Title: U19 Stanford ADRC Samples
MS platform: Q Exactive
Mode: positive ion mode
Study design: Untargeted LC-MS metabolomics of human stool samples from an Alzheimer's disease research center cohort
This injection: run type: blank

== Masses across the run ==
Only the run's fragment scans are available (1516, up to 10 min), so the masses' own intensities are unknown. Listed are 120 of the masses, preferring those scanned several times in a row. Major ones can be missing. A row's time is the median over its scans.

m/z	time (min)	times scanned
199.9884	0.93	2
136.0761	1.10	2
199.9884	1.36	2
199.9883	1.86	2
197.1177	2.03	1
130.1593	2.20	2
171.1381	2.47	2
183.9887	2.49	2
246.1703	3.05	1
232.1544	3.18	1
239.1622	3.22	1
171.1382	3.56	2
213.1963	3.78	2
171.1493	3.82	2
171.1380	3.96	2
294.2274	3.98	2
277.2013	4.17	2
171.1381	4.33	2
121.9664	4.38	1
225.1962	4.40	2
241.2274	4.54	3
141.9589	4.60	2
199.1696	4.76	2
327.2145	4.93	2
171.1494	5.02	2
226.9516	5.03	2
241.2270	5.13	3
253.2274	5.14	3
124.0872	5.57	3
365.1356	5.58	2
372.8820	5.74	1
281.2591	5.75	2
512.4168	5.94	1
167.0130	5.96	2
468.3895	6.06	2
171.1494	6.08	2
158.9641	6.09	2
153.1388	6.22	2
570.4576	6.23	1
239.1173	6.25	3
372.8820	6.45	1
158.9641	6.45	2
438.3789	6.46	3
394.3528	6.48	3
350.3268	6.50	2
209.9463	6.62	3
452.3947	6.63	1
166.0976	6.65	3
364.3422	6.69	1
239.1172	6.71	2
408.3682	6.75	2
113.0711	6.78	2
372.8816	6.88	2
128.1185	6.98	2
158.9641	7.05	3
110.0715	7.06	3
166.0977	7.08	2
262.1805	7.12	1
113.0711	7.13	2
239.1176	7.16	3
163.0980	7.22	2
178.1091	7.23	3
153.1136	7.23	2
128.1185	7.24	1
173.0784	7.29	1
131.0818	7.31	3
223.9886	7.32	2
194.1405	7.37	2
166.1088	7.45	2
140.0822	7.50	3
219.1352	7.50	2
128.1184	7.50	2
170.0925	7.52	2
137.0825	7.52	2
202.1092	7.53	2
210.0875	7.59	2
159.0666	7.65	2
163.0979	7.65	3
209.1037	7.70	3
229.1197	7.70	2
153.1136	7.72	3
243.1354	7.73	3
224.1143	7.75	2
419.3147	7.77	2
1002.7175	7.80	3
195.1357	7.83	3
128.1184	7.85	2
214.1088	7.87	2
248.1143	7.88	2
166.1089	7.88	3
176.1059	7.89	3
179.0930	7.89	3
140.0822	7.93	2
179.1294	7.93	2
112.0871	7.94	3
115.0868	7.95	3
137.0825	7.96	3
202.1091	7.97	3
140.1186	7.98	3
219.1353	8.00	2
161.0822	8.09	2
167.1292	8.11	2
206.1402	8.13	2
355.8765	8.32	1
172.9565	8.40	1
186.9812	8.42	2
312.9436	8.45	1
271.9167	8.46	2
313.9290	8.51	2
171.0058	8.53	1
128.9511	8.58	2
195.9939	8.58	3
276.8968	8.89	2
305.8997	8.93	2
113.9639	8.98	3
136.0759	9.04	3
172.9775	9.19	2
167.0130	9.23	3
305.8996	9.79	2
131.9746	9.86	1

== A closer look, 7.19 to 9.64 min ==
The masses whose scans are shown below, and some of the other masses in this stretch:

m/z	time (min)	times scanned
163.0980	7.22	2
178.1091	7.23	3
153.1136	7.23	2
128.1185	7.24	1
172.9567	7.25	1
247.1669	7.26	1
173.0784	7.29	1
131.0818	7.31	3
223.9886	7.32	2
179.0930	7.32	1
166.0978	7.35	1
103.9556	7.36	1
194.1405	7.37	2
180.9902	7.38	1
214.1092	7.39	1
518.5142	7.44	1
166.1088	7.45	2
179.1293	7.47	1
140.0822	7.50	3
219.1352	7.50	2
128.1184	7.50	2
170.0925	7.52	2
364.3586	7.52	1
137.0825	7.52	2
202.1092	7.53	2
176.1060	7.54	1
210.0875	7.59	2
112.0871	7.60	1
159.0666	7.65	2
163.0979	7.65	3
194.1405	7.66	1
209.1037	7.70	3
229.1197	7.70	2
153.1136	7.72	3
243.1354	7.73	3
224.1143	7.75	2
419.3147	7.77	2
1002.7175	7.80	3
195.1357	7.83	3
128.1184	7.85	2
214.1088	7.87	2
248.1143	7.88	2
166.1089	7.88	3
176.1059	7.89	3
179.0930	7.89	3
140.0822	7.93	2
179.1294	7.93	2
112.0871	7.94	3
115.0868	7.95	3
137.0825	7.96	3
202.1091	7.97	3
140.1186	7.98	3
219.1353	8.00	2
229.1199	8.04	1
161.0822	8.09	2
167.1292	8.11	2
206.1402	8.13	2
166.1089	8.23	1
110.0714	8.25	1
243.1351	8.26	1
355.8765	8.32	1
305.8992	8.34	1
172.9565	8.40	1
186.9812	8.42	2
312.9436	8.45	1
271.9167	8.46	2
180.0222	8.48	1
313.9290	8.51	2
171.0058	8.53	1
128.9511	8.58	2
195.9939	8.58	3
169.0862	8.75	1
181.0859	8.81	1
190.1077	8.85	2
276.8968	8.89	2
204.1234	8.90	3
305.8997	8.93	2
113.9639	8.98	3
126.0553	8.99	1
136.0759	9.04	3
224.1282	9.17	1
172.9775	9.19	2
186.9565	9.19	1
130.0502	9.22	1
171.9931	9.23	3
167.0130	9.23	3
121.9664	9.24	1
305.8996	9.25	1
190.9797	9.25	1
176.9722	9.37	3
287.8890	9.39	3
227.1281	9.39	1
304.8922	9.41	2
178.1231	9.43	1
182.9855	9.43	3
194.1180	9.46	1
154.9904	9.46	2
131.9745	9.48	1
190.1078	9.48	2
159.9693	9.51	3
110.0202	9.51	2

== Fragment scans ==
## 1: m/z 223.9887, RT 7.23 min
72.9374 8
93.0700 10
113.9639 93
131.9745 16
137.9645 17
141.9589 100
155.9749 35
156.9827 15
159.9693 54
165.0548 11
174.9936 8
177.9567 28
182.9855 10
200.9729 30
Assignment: Reads as inorganic or metal-containing ion. Estimated probability 0.80.

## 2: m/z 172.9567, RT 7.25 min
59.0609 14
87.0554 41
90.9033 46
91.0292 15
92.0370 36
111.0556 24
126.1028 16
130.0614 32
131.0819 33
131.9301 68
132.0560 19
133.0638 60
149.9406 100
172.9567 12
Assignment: Likely iron adduct ion: FeC4H6N2Cl+. Estimated probability 0.79.

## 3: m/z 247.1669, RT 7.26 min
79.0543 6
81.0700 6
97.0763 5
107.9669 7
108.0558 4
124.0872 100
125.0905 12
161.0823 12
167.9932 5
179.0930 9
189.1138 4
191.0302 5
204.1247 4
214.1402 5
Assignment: Ion formula C12H19N6+; adduct and structure open. A better scan would help confirm this. Estimated probability 0.95.
Fragment ions: m/z 79.0543 C6H7+; m/z 81.0700 C6H9+; m/z 97.0763 C5H9N2+; m/z 108.0558 C5H6N3+; m/z 124.0872 C6H10N3+; m/z 161.0823 C8H9N4+ (C4H10N2 lost); m/z 189.1138 C10H13N4+ (C2H6N2 lost); m/z 204.1247 C10H14N5+ (C2H5N lost)

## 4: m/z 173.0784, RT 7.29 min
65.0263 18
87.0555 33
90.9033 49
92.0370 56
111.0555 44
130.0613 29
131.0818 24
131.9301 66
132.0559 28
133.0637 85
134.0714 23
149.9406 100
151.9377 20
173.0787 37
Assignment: By mass alone: 134.0714 C7H8N3+, 131.0818 C5H11N2O2+, 111.0555 C5H7N2O+. No formula scored well. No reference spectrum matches.

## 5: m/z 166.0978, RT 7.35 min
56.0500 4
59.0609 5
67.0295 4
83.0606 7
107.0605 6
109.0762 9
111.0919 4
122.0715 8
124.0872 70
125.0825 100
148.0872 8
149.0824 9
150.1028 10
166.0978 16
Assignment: Ion formula C8H12N3O+; adduct and structure open. A better scan would help confirm this.

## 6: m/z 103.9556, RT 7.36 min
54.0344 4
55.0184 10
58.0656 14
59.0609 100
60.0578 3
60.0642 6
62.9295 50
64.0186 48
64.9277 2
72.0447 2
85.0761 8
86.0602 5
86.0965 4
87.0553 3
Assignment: No formula scored well. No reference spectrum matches.

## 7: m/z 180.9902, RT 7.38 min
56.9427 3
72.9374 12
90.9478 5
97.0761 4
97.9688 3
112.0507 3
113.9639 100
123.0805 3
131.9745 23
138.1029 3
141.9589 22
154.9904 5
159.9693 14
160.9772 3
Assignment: Reads as inorganic or metal-containing ion. Estimated probability 0.80.

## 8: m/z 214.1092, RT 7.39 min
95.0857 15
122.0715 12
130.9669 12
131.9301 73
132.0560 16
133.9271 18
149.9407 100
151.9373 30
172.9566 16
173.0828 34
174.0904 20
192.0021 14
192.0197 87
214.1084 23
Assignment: Tentative composition C11H12N5+. Another ion of the same compound would help confirm this. Much of the strong signal is not assigned to this ion.

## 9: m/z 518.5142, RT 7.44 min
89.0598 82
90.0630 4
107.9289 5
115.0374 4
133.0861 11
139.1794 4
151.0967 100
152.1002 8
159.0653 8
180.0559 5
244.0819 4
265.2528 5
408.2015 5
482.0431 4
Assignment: Tentative composition C31H68NO4+. Estimated probability 0.72.
Fragment ions: m/z 151.0967 C6H15O4+; m/z 265.2528 C18H33O+
Candidates for C31H64O4 [M+NH4]+, with the chance of each: 2-[2-(2-pentacosoxyethoxy)ethoxy]ethanol, CCCCCCCCCCCCCCCCCCCCCCCCCOCCOCCOCCO 39%; 1-[2-[2-(2-dodecoxyethoxy)ethoxy]ethoxy]tridecane, CCCCCCCCCCCCCOCCOCCOCCOCCCCCCCCCCCC 19%; other 42%

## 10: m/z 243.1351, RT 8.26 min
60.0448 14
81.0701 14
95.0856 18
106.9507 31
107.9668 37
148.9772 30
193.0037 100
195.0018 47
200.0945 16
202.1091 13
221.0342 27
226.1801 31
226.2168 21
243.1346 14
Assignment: By mass alone: 95.0856 C7H11+, 81.0701 C6H9+, 60.0448 C2H6NO+. No formula scored well. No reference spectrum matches.

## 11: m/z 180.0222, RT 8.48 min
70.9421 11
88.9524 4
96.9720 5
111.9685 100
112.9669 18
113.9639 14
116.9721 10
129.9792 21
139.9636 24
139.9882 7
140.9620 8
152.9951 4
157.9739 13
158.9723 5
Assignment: Reads as inorganic or metal-containing ion. Estimated probability 0.80.

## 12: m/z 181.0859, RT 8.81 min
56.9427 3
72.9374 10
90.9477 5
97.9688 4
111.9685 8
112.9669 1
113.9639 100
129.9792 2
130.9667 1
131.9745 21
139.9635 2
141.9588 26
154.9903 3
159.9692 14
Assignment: Tentative composition C10H13O3+. Much of the strong signal is not assigned to this ion.

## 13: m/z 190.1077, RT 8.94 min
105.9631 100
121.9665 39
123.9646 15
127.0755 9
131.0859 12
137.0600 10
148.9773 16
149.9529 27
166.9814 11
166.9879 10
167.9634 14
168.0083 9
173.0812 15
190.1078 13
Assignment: Tentative composition C8H16NO4+. Much of the strong signal is not assigned to this ion.

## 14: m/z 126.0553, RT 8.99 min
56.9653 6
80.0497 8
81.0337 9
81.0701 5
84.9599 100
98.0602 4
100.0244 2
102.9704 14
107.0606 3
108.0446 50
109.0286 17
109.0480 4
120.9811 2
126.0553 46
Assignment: Ion C6H8NO2+, likely [M+H]+ of C6H7NO2; structure open. Much of the strong signal is not assigned to this ion.

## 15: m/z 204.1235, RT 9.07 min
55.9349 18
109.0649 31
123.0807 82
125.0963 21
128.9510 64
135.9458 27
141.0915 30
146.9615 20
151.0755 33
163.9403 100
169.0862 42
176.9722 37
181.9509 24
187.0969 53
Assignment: Ion C9H18NO4+, likely [M+NH4]+ of C9H14O4; structure open. Estimated probability 0.97.
Fragment ions: m/z 109.0649 C7H9O+; m/z 123.0807 C8H11O+; m/z 125.0963 C8H13O+ (CH5NO3 lost); m/z 141.0915 C8H13O2+ (CH5NO2 lost); m/z 151.0755 C9H11O2+ (2 H2O + NH3 lost); m/z 169.0862 C9H13O3+ (H2O + NH3 lost); m/z 187.0969 C9H15O4+ (NH3 lost)

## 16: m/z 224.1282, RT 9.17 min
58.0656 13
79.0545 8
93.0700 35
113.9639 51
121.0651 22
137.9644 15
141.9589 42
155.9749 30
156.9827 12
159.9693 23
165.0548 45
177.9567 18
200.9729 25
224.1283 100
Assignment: Ion formula C12H18NO3+; adduct and structure open. Much of the strong signal is not assigned to this ion.

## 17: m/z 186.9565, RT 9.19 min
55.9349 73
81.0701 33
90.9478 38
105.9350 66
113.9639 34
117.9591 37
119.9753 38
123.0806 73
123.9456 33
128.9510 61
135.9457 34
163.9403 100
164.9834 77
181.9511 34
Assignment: Reads as inorganic or metal-containing ion. Estimated probability 0.80.

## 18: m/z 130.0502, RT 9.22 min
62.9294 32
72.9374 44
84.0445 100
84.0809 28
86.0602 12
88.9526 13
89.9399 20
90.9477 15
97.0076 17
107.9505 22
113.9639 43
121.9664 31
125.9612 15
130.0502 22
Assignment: Ion C5H8NO3+, likely [M+H]+ of C5H7NO3; structure open. Much of the strong signal is not assigned to this ion.

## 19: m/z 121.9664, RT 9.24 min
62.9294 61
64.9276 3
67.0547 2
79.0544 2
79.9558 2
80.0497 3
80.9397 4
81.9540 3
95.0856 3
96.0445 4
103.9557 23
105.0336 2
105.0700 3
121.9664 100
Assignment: Precursor loses H2O to 103.9557. No formula scored well. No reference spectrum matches.

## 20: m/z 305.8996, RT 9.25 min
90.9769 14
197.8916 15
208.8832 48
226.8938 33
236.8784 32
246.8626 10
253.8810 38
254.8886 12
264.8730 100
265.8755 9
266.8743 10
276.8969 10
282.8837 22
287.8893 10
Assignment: Reads as inorganic or metal-containing ion. Estimated probability 0.80.

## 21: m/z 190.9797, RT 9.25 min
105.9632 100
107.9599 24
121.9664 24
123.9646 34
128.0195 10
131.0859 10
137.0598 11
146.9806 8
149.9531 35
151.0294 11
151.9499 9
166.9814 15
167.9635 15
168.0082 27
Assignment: No formula scored well. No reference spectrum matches.

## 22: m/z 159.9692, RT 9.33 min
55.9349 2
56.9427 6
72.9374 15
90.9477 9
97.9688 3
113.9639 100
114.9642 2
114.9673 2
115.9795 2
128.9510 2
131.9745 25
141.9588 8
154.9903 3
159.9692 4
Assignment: Reads as inorganic or metal-containing ion. Estimated probability 0.80.

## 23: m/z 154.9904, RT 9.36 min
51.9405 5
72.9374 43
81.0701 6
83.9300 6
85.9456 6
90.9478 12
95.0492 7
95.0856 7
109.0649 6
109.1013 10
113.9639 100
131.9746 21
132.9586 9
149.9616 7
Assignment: Reads as inorganic or metal-containing ion. Estimated probability 0.80.

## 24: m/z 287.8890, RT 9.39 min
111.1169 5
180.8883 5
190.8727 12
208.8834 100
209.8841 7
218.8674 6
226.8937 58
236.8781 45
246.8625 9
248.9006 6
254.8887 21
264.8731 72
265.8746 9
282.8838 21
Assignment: Reads as inorganic or metal-containing ion. Estimated probability 0.80.

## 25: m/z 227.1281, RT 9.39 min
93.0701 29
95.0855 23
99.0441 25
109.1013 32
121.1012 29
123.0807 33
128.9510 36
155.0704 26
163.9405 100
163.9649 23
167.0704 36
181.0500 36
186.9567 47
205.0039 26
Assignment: Ion C12H19O4+, likely [M+H]+ of C12H18O4; structure open. Estimated probability 0.86.
Fragment ions: m/z 93.0701 C7H9+; m/z 95.0855 C7H11+; m/z 99.0441 C5H7O2+; m/z 109.1013 C8H13+; m/z 121.1012 C9H13+; m/z 123.0807 C8H11O+; m/z 155.0704 C8H11O3+ (C4H8O lost); m/z 167.0704 C9H11O3+ (C3H8O lost)

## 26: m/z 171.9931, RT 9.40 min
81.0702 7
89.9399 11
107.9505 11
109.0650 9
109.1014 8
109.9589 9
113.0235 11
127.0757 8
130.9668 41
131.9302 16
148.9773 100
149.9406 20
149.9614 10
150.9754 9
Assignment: Likely iron adduct ion: FeC4H8N2O2+. A better scan would help confirm this. Estimated probability 0.85.

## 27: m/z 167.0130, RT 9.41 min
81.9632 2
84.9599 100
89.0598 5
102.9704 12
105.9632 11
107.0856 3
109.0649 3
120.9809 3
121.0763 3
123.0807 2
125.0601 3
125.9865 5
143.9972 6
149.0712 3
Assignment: Reads as inorganic or metal-containing ion. Estimated probability 0.80.

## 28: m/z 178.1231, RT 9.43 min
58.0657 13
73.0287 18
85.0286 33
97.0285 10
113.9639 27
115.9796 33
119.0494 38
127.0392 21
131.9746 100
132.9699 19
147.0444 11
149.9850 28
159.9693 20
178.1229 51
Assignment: Tentative composition C11H16NO+. A better scan would help confirm this. Much of the strong signal is not assigned to this ion.

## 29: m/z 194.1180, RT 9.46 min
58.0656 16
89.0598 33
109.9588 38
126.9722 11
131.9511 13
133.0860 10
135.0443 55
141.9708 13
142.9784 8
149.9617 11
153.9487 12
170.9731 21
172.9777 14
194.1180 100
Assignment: Tentative composition C11H16NO2+.

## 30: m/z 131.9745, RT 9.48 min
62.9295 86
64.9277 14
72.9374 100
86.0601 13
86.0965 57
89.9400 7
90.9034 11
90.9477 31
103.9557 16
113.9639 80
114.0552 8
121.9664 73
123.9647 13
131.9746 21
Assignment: Likely iron adduct ion: FeC2H6NO2+. Estimated probability 0.97.

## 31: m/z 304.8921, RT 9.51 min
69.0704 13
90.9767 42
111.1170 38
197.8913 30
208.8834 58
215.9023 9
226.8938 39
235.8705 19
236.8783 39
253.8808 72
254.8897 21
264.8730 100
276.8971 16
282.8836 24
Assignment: Reads as inorganic or metal-containing ion. Estimated probability 0.80.

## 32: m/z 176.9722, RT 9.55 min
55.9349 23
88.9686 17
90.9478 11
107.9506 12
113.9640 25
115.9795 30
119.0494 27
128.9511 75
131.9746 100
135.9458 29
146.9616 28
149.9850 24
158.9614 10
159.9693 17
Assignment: Reads as inorganic or metal-containing ion. Estimated probability 0.80.

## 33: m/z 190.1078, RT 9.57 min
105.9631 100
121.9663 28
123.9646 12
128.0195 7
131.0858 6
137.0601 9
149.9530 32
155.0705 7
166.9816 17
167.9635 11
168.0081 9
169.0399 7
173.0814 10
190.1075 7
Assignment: Tentative composition C8H16NO4+. Much of the strong signal is not assigned to this ion.

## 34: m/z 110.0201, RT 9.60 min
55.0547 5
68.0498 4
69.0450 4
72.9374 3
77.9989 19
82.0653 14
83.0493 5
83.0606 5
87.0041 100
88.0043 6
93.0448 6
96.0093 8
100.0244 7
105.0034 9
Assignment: Reads as inorganic or metal-containing ion. Estimated probability 0.91.

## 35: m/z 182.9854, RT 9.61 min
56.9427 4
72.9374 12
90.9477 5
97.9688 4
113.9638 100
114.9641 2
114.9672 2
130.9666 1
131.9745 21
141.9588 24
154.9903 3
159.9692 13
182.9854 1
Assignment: Reads as inorganic or metal-containing ion. Estimated probability 0.80.

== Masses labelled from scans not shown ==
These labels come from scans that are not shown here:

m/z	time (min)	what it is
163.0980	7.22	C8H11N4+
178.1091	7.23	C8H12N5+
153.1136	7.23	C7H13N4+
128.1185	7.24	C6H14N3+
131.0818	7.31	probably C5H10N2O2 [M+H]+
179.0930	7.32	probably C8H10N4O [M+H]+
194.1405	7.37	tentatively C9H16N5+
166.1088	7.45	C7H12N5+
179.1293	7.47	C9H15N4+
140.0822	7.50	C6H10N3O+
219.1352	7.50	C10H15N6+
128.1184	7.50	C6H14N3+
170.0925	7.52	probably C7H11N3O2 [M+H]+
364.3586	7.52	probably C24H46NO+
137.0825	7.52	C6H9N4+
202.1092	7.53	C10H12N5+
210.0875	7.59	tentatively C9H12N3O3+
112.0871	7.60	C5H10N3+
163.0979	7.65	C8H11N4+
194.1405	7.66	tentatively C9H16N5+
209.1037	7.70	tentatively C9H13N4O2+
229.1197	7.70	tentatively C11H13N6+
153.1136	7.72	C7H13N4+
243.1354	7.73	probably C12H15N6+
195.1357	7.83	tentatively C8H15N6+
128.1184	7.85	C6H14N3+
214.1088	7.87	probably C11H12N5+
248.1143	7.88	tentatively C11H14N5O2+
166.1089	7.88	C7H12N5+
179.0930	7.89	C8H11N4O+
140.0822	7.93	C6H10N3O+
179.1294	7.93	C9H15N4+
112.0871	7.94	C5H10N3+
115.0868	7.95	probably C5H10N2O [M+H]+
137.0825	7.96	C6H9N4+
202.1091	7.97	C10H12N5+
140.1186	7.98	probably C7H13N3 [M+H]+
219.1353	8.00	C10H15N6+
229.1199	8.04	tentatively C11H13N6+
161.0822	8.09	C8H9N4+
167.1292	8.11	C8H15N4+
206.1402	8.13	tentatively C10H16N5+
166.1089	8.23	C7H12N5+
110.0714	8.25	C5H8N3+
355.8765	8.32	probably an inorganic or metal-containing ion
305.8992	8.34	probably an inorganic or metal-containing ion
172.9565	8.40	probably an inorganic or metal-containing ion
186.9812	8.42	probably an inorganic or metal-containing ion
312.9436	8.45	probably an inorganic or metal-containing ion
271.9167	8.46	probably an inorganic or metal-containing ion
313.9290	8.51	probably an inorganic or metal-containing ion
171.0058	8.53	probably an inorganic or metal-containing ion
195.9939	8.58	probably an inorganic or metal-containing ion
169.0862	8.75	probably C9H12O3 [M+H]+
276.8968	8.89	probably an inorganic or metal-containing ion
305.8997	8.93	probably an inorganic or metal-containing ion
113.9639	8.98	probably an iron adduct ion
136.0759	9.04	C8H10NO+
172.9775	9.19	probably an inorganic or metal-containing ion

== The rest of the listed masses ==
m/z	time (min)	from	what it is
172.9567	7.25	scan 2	probably an iron adduct ion
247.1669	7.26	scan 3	probably C12H19N6+
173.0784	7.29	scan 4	no label
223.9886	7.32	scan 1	probably an inorganic or metal-containing ion
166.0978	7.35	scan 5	probably C8H12N3O+
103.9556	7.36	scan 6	no label
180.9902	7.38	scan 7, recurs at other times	probably an inorganic or metal-containing ion (perhaps background, or a peak's tail)
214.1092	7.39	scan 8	tentatively C11H12N5+ (the spectrum may be mixed)
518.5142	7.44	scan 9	tentatively C31H68NO4+
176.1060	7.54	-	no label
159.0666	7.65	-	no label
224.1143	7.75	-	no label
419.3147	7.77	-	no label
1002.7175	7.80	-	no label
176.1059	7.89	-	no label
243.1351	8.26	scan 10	no label
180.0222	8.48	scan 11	probably an inorganic or metal-containing ion
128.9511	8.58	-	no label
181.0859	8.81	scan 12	tentatively C10H13O3+ (the spectrum may be mixed)
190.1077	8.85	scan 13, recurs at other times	tentatively C8H16NO4+ (the spectrum may be mixed) (perhaps background, or a peak's tail)
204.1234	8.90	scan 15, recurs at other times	probably C9H14O4 [M+NH4]+ (perhaps background, or a peak's tail)
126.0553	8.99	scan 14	probably C6H7NO2 [M+H]+ (the spectrum may be mixed)
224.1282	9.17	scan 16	probably C12H18NO3+ (the spectrum may be mixed)
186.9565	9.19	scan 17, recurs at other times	probably an inorganic or metal-containing ion (perhaps background, or a peak's tail)
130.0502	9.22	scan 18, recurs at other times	probably C5H7NO3 [M+H]+ (the spectrum may be mixed) (perhaps background, or a peak's tail)
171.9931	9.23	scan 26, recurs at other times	probably an iron adduct ion (perhaps background, or a peak's tail)
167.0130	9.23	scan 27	probably an inorganic or metal-containing ion
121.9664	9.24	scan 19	no label
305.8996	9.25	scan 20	probably an inorganic or metal-containing ion
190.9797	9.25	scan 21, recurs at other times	no label (perhaps background, or a peak's tail)
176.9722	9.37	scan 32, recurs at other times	probably an inorganic or metal-containing ion (perhaps background, or a peak's tail)
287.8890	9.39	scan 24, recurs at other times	probably an inorganic or metal-containing ion (perhaps background, or a peak's tail)
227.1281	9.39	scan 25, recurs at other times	probably C12H18O4 [M+H]+ (perhaps background, or a peak's tail)
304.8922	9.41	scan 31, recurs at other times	probably an inorganic or metal-containing ion (perhaps background, or a peak's tail)
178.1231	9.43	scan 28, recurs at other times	tentatively C11H16NO+ (the spectrum may be mixed) (perhaps background, or a peak's tail)
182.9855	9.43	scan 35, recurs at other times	probably an inorganic or metal-containing ion (perhaps background, or a peak's tail)
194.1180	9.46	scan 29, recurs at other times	tentatively C11H16NO2+ (perhaps background, or a peak's tail)
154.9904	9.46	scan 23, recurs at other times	probably an inorganic or metal-containing ion (perhaps background, or a peak's tail)
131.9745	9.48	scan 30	probably an iron adduct ion
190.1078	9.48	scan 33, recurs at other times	tentatively C8H16NO4+ (the spectrum may be mixed) (perhaps background, or a peak's tail)
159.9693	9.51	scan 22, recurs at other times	probably an inorganic or metal-containing ion (perhaps background, or a peak's tail)
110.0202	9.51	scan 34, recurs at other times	probably an inorganic or metal-containing ion (perhaps background, or a peak's tail)